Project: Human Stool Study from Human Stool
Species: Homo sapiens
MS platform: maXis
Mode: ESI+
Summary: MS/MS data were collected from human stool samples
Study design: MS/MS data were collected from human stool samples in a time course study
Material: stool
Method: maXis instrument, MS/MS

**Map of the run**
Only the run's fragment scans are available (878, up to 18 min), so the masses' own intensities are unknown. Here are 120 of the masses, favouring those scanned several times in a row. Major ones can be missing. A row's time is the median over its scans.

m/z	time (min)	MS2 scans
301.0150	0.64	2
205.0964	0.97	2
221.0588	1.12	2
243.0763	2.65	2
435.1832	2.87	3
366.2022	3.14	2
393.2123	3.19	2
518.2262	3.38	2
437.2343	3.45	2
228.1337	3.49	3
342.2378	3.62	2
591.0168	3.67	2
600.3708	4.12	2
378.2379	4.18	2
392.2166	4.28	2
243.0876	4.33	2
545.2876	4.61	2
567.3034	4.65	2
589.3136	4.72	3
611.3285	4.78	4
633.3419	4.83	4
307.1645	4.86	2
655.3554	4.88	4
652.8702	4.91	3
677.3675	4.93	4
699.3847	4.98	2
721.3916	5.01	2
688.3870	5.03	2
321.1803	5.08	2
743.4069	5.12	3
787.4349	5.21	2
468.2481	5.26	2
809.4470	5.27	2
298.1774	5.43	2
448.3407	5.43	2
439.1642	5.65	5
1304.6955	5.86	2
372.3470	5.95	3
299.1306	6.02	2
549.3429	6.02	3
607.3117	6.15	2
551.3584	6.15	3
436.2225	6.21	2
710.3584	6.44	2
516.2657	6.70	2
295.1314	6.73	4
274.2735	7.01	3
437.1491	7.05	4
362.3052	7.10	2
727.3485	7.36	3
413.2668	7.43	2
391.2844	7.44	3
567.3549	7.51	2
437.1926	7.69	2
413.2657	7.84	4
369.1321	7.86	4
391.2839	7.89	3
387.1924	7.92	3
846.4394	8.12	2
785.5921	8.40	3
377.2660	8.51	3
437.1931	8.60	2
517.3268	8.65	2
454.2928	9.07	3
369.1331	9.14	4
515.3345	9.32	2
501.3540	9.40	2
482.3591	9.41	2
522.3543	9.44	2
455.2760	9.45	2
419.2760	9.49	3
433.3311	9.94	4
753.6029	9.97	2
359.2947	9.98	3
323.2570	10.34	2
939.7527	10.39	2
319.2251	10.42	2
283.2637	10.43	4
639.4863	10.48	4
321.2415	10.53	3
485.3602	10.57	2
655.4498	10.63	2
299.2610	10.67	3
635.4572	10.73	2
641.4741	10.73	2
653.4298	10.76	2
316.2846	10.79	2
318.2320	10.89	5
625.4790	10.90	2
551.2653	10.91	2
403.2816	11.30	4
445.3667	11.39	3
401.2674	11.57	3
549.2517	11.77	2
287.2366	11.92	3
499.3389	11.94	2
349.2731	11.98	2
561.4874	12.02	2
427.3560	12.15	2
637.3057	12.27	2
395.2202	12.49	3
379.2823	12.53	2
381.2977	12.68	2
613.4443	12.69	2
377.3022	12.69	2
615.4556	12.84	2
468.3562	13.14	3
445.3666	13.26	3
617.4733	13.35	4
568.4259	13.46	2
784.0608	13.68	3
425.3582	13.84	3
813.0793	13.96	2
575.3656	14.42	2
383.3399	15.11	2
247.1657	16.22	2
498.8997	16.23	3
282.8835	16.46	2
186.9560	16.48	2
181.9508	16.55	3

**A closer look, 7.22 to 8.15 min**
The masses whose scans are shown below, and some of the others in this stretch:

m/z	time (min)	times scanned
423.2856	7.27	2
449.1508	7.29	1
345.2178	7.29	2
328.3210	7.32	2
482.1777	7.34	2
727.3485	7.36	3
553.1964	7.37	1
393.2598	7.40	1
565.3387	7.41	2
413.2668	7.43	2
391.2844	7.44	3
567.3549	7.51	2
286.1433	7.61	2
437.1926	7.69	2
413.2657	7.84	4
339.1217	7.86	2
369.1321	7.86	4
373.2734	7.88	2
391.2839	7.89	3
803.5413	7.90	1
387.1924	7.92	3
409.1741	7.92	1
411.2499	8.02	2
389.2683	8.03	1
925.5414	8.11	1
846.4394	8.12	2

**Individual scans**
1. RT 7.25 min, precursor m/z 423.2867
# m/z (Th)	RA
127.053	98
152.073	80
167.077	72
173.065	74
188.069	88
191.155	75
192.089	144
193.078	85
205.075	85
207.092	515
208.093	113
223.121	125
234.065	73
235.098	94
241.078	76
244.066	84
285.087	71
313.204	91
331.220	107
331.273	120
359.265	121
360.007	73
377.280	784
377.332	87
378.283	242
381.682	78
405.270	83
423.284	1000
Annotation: Best ion formula, uncertain: C23H39N2O5+. A better scan would help confirm this. Confidence 0.74.
Peaks: 423.284: C23H39N2O5+ precursor | 377.280: C22H37N2O3+ | 235.098: C13H15O4+ | 223.121: C12H17NO3+• | 207.092: C14H11N2+ | 205.075: C11H11NO3+• | 193.078: C13H9N2+ | 192.089: C10H12N2O2+• | 191.155: C12H19N2+

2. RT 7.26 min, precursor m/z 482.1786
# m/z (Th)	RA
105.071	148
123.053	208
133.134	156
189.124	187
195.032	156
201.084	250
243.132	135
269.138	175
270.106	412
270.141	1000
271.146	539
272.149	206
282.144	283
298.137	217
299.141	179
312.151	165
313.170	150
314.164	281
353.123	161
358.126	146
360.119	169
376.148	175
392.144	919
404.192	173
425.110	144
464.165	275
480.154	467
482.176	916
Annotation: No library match. No confident formula. Small ions: 133.134 C6H17N2O+, 105.071 C8H9+.

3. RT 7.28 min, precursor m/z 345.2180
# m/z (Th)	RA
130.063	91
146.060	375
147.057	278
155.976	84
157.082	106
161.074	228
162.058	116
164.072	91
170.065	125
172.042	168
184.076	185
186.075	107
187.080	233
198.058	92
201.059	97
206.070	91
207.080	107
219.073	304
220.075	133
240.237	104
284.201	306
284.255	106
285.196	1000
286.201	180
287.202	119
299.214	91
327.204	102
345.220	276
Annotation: C20H29N2O3+; most likely C20H28N2O3 as [M+H]+. No structure assigned. A better scan would help confirm this. Confidence 0.70.
Peaks: 345.220: C20H29N2O3+ precursor | 299.214: C19H27N2O+ | 287.202: C19H27O2+ | 285.196: C18H25N2O+ | 284.201: C19H26NO+ | 184.076: C12H10NO+ | 164.072: C9H10NO2+ | 147.057: C8H7N2O+ | 146.060: C9H8NO+

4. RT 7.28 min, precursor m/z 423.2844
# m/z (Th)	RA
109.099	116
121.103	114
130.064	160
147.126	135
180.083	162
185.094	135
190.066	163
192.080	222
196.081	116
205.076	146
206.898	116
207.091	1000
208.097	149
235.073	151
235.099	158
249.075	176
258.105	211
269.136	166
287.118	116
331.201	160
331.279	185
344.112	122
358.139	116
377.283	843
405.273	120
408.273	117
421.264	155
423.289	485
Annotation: Best ion formula, uncertain: C23H39N2O5+.

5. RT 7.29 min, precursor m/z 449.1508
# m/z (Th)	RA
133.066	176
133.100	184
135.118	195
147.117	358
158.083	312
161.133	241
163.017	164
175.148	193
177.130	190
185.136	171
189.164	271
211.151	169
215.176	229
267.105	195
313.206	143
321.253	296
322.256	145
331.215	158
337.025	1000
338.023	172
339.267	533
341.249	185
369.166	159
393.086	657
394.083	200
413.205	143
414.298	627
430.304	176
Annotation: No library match. No confident formula. Small ions: 161.133 C12H17+, 135.118 C10H15+.

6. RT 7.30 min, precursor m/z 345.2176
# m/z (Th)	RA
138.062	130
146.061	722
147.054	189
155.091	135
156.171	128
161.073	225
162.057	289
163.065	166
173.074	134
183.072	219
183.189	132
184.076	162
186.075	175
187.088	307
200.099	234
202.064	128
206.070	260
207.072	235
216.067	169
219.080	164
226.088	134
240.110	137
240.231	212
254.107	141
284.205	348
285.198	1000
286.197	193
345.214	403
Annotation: Best ion formula, uncertain: C20H29N2O3+. A better scan would help confirm this. Some main peaks are unassigned, so the spectrum may be mixed.

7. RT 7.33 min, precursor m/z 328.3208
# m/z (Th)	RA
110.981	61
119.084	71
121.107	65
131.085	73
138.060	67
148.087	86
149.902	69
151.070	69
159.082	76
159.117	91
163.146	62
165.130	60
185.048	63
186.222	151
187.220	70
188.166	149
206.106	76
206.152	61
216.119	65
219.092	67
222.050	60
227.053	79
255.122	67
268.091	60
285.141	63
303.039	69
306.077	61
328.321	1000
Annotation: Best ion formula, uncertain: C20H42NO2+.

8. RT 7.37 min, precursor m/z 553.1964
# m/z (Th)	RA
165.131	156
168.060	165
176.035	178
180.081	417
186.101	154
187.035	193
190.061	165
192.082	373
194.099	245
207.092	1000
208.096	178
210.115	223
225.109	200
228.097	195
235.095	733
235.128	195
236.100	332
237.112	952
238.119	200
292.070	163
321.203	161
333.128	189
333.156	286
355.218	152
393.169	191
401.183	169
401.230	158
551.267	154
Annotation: Likely Elisartan, CCCCc1nc(Cl)c(C(=O)OC(C)OC(=O)OCC)n1Cc1ccc(-c2ccccc2-c2nn[nH]n2)cc1 or a close isomer (C27H29ClN6O5, [M+H]+). Confidence 0.74.
Peaks: 401.183: C20H25N4O5+ | 355.218: C25H27N2+ | 321.203: C15H25N6O2+ | 238.119: C11H16N3O3+ | 225.109: C8H13N6O2+ | 207.092: C14H11N2+ | 192.082: C14H10N+ | 190.061: C9H8N3O2+ | 180.081: C13H10N+
Ranked candidates for C27H29ClN6O5 [M+H]+: Elisartan, CCCCc1nc(Cl)c(C(=O)OC(C)OC(=O)OCC)n1Cc1ccc(-c2ccccc2-c2nn[nH]n2)cc1, p=45% | Allisartan isoproxil, CCCCc1nc(Cl)c(C(=O)OCOC(=O)OC(C)C)n1Cc1ccc(-c2ccccc2-c2nn[nH]n2)cc1, p=13% | other, p=42%

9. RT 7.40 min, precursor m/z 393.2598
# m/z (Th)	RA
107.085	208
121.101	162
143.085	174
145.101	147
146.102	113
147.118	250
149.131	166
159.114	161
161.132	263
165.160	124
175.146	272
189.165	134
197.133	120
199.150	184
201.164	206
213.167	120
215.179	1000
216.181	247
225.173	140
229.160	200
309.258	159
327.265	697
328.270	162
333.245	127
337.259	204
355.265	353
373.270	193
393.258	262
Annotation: Best ion formula, uncertain: C21H38NaO5+. Confidence 0.50.
Peaks: 393.258: C21H38NaO5+ precursor | 333.245: C21H33O3+ | 201.164: C15H21+ | 199.150: C15H19+ | 197.133: C15H17+ | 189.165: C14H21+ | 161.132: C12H17+ | 147.118: C11H15+ | 145.101: C11H13+ | 121.101: C9H13+ | 107.085: C8H11+

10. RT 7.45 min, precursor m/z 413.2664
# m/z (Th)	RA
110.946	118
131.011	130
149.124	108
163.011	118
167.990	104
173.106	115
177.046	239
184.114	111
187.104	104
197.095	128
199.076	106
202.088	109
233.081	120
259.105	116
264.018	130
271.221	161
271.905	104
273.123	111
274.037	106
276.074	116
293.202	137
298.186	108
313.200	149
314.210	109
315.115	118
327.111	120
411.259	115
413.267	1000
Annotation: Best ion formula, uncertain: C24H38NaO4+. A better scan would help confirm this. Some main peaks are unassigned, so the spectrum may be mixed.

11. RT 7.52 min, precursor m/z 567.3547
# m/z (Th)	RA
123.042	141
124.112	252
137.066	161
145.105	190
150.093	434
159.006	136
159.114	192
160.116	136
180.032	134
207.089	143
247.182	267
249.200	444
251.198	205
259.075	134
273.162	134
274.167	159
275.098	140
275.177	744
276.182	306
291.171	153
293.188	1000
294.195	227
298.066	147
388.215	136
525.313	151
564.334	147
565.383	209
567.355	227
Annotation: Best ion formula, uncertain: C32H47N4O5+. Confidence 0.64.
Peaks: 567.355: C32H47N4O5+ precursor | 525.313: C29H41N4O5+ | 294.195: C16H26N2O3+• | 293.188: C16H25N2O3+ | 291.171: C16H23N2O3+ | 275.177: C16H23N2O2+ | 274.167: C13H24NO5+ | 273.162: C16H21N2O2+ | 251.198: C11H27N2O4+ | 247.182: C15H23N2O+ | 207.089: C9H11N4O2+ | 159.114: C7H15N2O2+ | 150.093: C9H12NO+ | 124.112: C8H14N+ | 123.042: C5H5N3O+•
Ranked candidates for C32H46N4O5 [M+H]+: COC(=O)C(Cc1ccccc1)NC(=O)C(CC(C)C)NC(=O)C(Cc1ccccc1)NC(=O)CCCCCCN, p=43% | other, p=57%

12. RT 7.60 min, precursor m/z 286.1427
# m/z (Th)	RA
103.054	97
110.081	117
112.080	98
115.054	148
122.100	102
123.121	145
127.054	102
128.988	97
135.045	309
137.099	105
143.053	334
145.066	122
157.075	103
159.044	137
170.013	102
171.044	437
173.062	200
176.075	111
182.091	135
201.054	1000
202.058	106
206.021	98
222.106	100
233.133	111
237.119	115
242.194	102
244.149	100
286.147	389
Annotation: The ion is C17H20NO3+.

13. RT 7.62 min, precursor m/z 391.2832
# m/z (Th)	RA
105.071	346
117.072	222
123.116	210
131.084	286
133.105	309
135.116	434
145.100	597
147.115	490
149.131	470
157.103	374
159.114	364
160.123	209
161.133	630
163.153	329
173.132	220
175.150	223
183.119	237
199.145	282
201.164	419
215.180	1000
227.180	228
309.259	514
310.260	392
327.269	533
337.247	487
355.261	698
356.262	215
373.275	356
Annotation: The ion is C24H39O4+. A better scan would help confirm this.

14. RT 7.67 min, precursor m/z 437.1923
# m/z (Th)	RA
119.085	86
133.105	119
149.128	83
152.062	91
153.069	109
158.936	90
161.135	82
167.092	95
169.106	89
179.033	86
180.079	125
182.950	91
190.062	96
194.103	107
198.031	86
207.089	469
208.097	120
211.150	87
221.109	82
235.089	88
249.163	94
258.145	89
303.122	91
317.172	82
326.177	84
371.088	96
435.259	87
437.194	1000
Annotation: Best ion formula, uncertain: C24H30NaO6+. A better scan would help confirm this.

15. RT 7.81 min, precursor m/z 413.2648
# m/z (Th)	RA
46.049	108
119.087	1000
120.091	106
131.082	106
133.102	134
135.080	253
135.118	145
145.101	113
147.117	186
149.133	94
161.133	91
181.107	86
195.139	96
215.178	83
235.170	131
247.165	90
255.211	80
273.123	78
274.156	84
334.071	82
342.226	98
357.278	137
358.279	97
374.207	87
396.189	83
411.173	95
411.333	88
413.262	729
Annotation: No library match. Formula candidates: C21H37N2O6+ 0.14. Small ions: 161.133 C12H17+, 149.133 C11H17+, 147.117 C11H15+, 135.118 C10H15+, 133.102 C10H13+, 119.087 C9H11+.

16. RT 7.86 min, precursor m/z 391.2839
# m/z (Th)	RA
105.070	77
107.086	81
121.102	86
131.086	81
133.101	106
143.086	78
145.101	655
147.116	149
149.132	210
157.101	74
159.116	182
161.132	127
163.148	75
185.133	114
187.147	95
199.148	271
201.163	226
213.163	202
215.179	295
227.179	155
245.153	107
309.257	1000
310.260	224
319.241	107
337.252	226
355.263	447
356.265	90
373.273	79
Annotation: Putatively 12-Ketolithocholic acid (C24H38O4, [M+H]+): CC(CCC(=O)O)C1CCC2C3CCC4CC(O)CCC4(C)C3CC(=O)C12C Isomers are not excluded.
Peaks: 373.273: C24H37O3+ | 355.263: C24H35O2+ | 337.252: C24H33O+ | 319.241: C24H31+ | 309.257: C23H33+ | 245.153: C16H21O2+ | 227.179: C17H23+ | 215.179: C16H23+ | 213.163: C16H21+ | 201.163: C15H21+ | 199.148: C15H19+ | 187.147: C14H19+ | 185.133: C14H17+ | 163.148: C12H19+ | 161.132: C12H17+ | 159.116: C12H15+ | 157.101: C12H13+ | 149.132: C11H17+ | 145.101: C11H13+ | 133.101: C10H13+ | 131.086: C10H11+ | 121.102: C9H13+ | 107.086: C8H11+ | 105.070: C8H9+

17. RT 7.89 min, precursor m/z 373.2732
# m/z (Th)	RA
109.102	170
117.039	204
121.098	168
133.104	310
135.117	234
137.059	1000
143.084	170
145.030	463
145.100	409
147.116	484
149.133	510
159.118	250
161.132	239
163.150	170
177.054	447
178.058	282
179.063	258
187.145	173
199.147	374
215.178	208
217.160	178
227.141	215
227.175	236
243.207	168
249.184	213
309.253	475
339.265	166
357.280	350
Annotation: Appears at about the same time as scan 16, and together they fit one molecule, C24H38O4, as [M+H]+ there and [M+H-H2O]+ here. The ion is then C24H37O3+.

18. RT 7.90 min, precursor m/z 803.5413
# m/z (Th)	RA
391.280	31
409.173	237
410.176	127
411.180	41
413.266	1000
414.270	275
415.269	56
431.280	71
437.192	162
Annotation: Elutes with scan 16, and together they fit one molecule, C24H38O4, as [M+H]+ there and [2M+Na]+ here. That would make the ion C48H76NaO8+.
Peaks: 413.266: C24H38NaO4+ | 410.176: C24H26O6+•

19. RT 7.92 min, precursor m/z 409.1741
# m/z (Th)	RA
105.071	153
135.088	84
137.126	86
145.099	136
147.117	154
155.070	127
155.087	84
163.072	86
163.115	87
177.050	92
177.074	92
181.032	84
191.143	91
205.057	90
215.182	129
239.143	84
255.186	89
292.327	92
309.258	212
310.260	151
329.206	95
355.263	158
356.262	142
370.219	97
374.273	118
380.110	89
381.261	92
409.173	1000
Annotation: Best ion formula, uncertain: C21H26N2NaO5+. This ion alone may not settle the call.

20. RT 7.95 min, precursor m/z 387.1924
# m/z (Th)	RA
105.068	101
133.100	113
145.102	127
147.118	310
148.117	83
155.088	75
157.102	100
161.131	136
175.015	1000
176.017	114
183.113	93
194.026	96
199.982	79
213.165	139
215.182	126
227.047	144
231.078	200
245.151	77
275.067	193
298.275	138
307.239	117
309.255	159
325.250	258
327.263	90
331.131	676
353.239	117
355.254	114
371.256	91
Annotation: C21H27N2O5+; most likely C21H26N2O5 as [M+H]+. No structure assigned. Confidence 0.76.
Peaks: 331.131: C17H19N2O5+ | 275.067: C13H11N2O5+ | 245.151: C11H21N2O4+ | 231.078: C12H11N2O3+ | 227.047: C12H7N2O3+ | 215.182: C16H23+ | 213.165: C16H21+ | 183.113: C9H15N2O2+ | 157.102: C12H13+ | 145.102: C11H13+

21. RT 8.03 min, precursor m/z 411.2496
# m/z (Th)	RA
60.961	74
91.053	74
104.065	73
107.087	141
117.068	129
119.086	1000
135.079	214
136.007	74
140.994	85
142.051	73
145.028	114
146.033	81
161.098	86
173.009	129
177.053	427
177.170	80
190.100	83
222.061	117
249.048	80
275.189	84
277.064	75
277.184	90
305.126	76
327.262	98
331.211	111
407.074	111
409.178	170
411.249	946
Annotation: Tentatively 3,12-Diketocholanic acid, CC(CCC(=O)O)C1CCC2C3CCC4CC(=O)CCC4(C)C3CC(=O)C12C (C24H36O4, [M+Na]+). Confidence 0.63. Class: Steroids and steroid derivatives. This ion alone may not settle the call.
Peaks: 411.249: C24H36NaO4+ precursor | 177.053: C8H10NaO3+ | 145.028: C9H5O2+ | 135.079: C7H12NaO+ | 119.086: C9H11+ | 107.087: C8H11+

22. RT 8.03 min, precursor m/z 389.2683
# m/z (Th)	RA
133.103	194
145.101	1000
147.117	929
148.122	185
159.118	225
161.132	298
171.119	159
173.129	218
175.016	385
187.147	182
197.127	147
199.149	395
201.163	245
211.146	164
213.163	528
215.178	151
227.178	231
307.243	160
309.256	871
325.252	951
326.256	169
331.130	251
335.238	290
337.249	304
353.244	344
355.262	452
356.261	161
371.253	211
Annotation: Comes out with scan 21, and the two masses fit one molecule, C24H36O4, as [M+Na]+ there and [M+H]+ here. Tentatively 3,12-Diketocholanic acid, CC(CCC(=O)O)C1CCC2C3CCC4CC(=O)CCC4(C)C3CC(=O)C12C (C24H36O4, [M+H]+). Confidence 0.65. Class: Steroids and steroid derivatives.
Peaks: 335.238: C24H31O+ | 325.252: C23H33O+ | 307.243: C23H31+ | 227.178: C17H23+ | 201.163: C15H21+ | 199.149: C15H19+ | 187.147: C14H19+ | 161.132: C12H17+ | 159.118: C12H15+ | 147.117: C11H15+ | 145.101: C11H13+
Ranked candidates for C24H36O4 [M+H]+: 3,12-Diketocholanic acid, CC(CCC(=O)O)C1CCC2C3CCC4CC(=O)CCC4(C)C3CC(=O)C12C, p=65% | 7,12-Dioxo-5beta-cholan-24-oic acid, CC(CCC(=O)O)C1CCC2C3C(=O)CC4CCCCC4(C)C3CC(=O)C12C, p=3% | other, p=32%

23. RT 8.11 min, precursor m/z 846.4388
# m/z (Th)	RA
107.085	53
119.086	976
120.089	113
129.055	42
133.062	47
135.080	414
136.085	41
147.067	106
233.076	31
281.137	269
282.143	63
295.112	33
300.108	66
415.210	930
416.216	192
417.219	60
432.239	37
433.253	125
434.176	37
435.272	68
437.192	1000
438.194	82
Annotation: Best ion formula, uncertain: C48H64NO12+. This ion alone may not settle the call. Confidence 0.72.
Peaks: 437.192: C33H25O+ | 433.253: C32H33O+ | 415.210: C24H31O6+ | 300.108: C13H18NO7+ | 147.067: C6H11O4+ | 135.080: C9H11O+ | 129.055: C6H9O3+ | 119.086: C9H11+ | 107.085: C8H11+

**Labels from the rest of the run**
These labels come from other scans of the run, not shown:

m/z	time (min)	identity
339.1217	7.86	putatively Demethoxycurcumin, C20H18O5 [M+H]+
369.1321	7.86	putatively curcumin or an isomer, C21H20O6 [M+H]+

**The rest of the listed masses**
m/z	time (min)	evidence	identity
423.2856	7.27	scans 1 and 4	tentatively C23H39N2O5+
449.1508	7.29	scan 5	unlabelled
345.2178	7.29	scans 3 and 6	probably C20H28N2O3 [M+H]+
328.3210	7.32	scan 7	tentatively C20H42NO2+
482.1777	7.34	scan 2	unlabelled
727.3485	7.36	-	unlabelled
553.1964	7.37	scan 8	likely Elisartan or an isomer, C27H29ClN6O5 [M+H]+
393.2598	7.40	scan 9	tentatively C21H38NaO5+
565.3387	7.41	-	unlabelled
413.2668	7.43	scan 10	tentatively C24H38NaO4+ (the spectrum may be mixed)
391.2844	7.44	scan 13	probably C24H39O4+
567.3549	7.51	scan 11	tentatively C32H47N4O5+
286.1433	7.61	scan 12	probably C17H20NO3+
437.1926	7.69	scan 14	tentatively C24H30NaO6+
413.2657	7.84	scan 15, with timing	probably [M+Na]+ of the molecule that gives 391.2839 (putatively 12-Ketolithocholic acid)
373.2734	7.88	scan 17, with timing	probably [M+H-H2O]+ of the molecule that gives 391.2839 (putatively 12-Ketolithocholic acid)
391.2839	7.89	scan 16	putatively 12-Ketolithocholic acid, C24H38O4 [M+H]+
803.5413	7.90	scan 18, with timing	probably [2M+Na]+ of the molecule that gives 391.2839 (putatively 12-Ketolithocholic acid)
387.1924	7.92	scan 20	probably C21H26N2O5 [M+H]+
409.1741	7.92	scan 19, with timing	probably [M+Na]+ of the molecule that gives 387.1924 (C21H26N2O5)
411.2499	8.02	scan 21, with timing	probably [M+Na]+ of the molecule that gives 389.2683 (tentatively 3,12-Diketocholanic acid)
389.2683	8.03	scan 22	tentatively 3,12-Diketocholanic acid, C24H36O4 [M+H]+
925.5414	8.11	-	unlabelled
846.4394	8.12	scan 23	tentatively C48H64NO12+

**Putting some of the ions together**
- At 7.89 min, 4 masses probably come from one molecule, putatively 12-Ketolithocholic acid (C24H38O4): 391.2839 [M+H]+, 413.2657 [M+Na]+, 373.2734 [M+H-H2O]+ and 803.5413 [2M+Na]+.
- At 7.92 min, 2 masses probably come from one molecule, C21H26N2O5: 387.1924 [M+H]+ and 409.1741 [M+Na]+.
- At 8.03 min, 2 masses probably come from one molecule, tentatively 3,12-Diketocholanic acid (C24H36O4): 389.2683 [M+H]+ and 411.2499 [M+Na]+.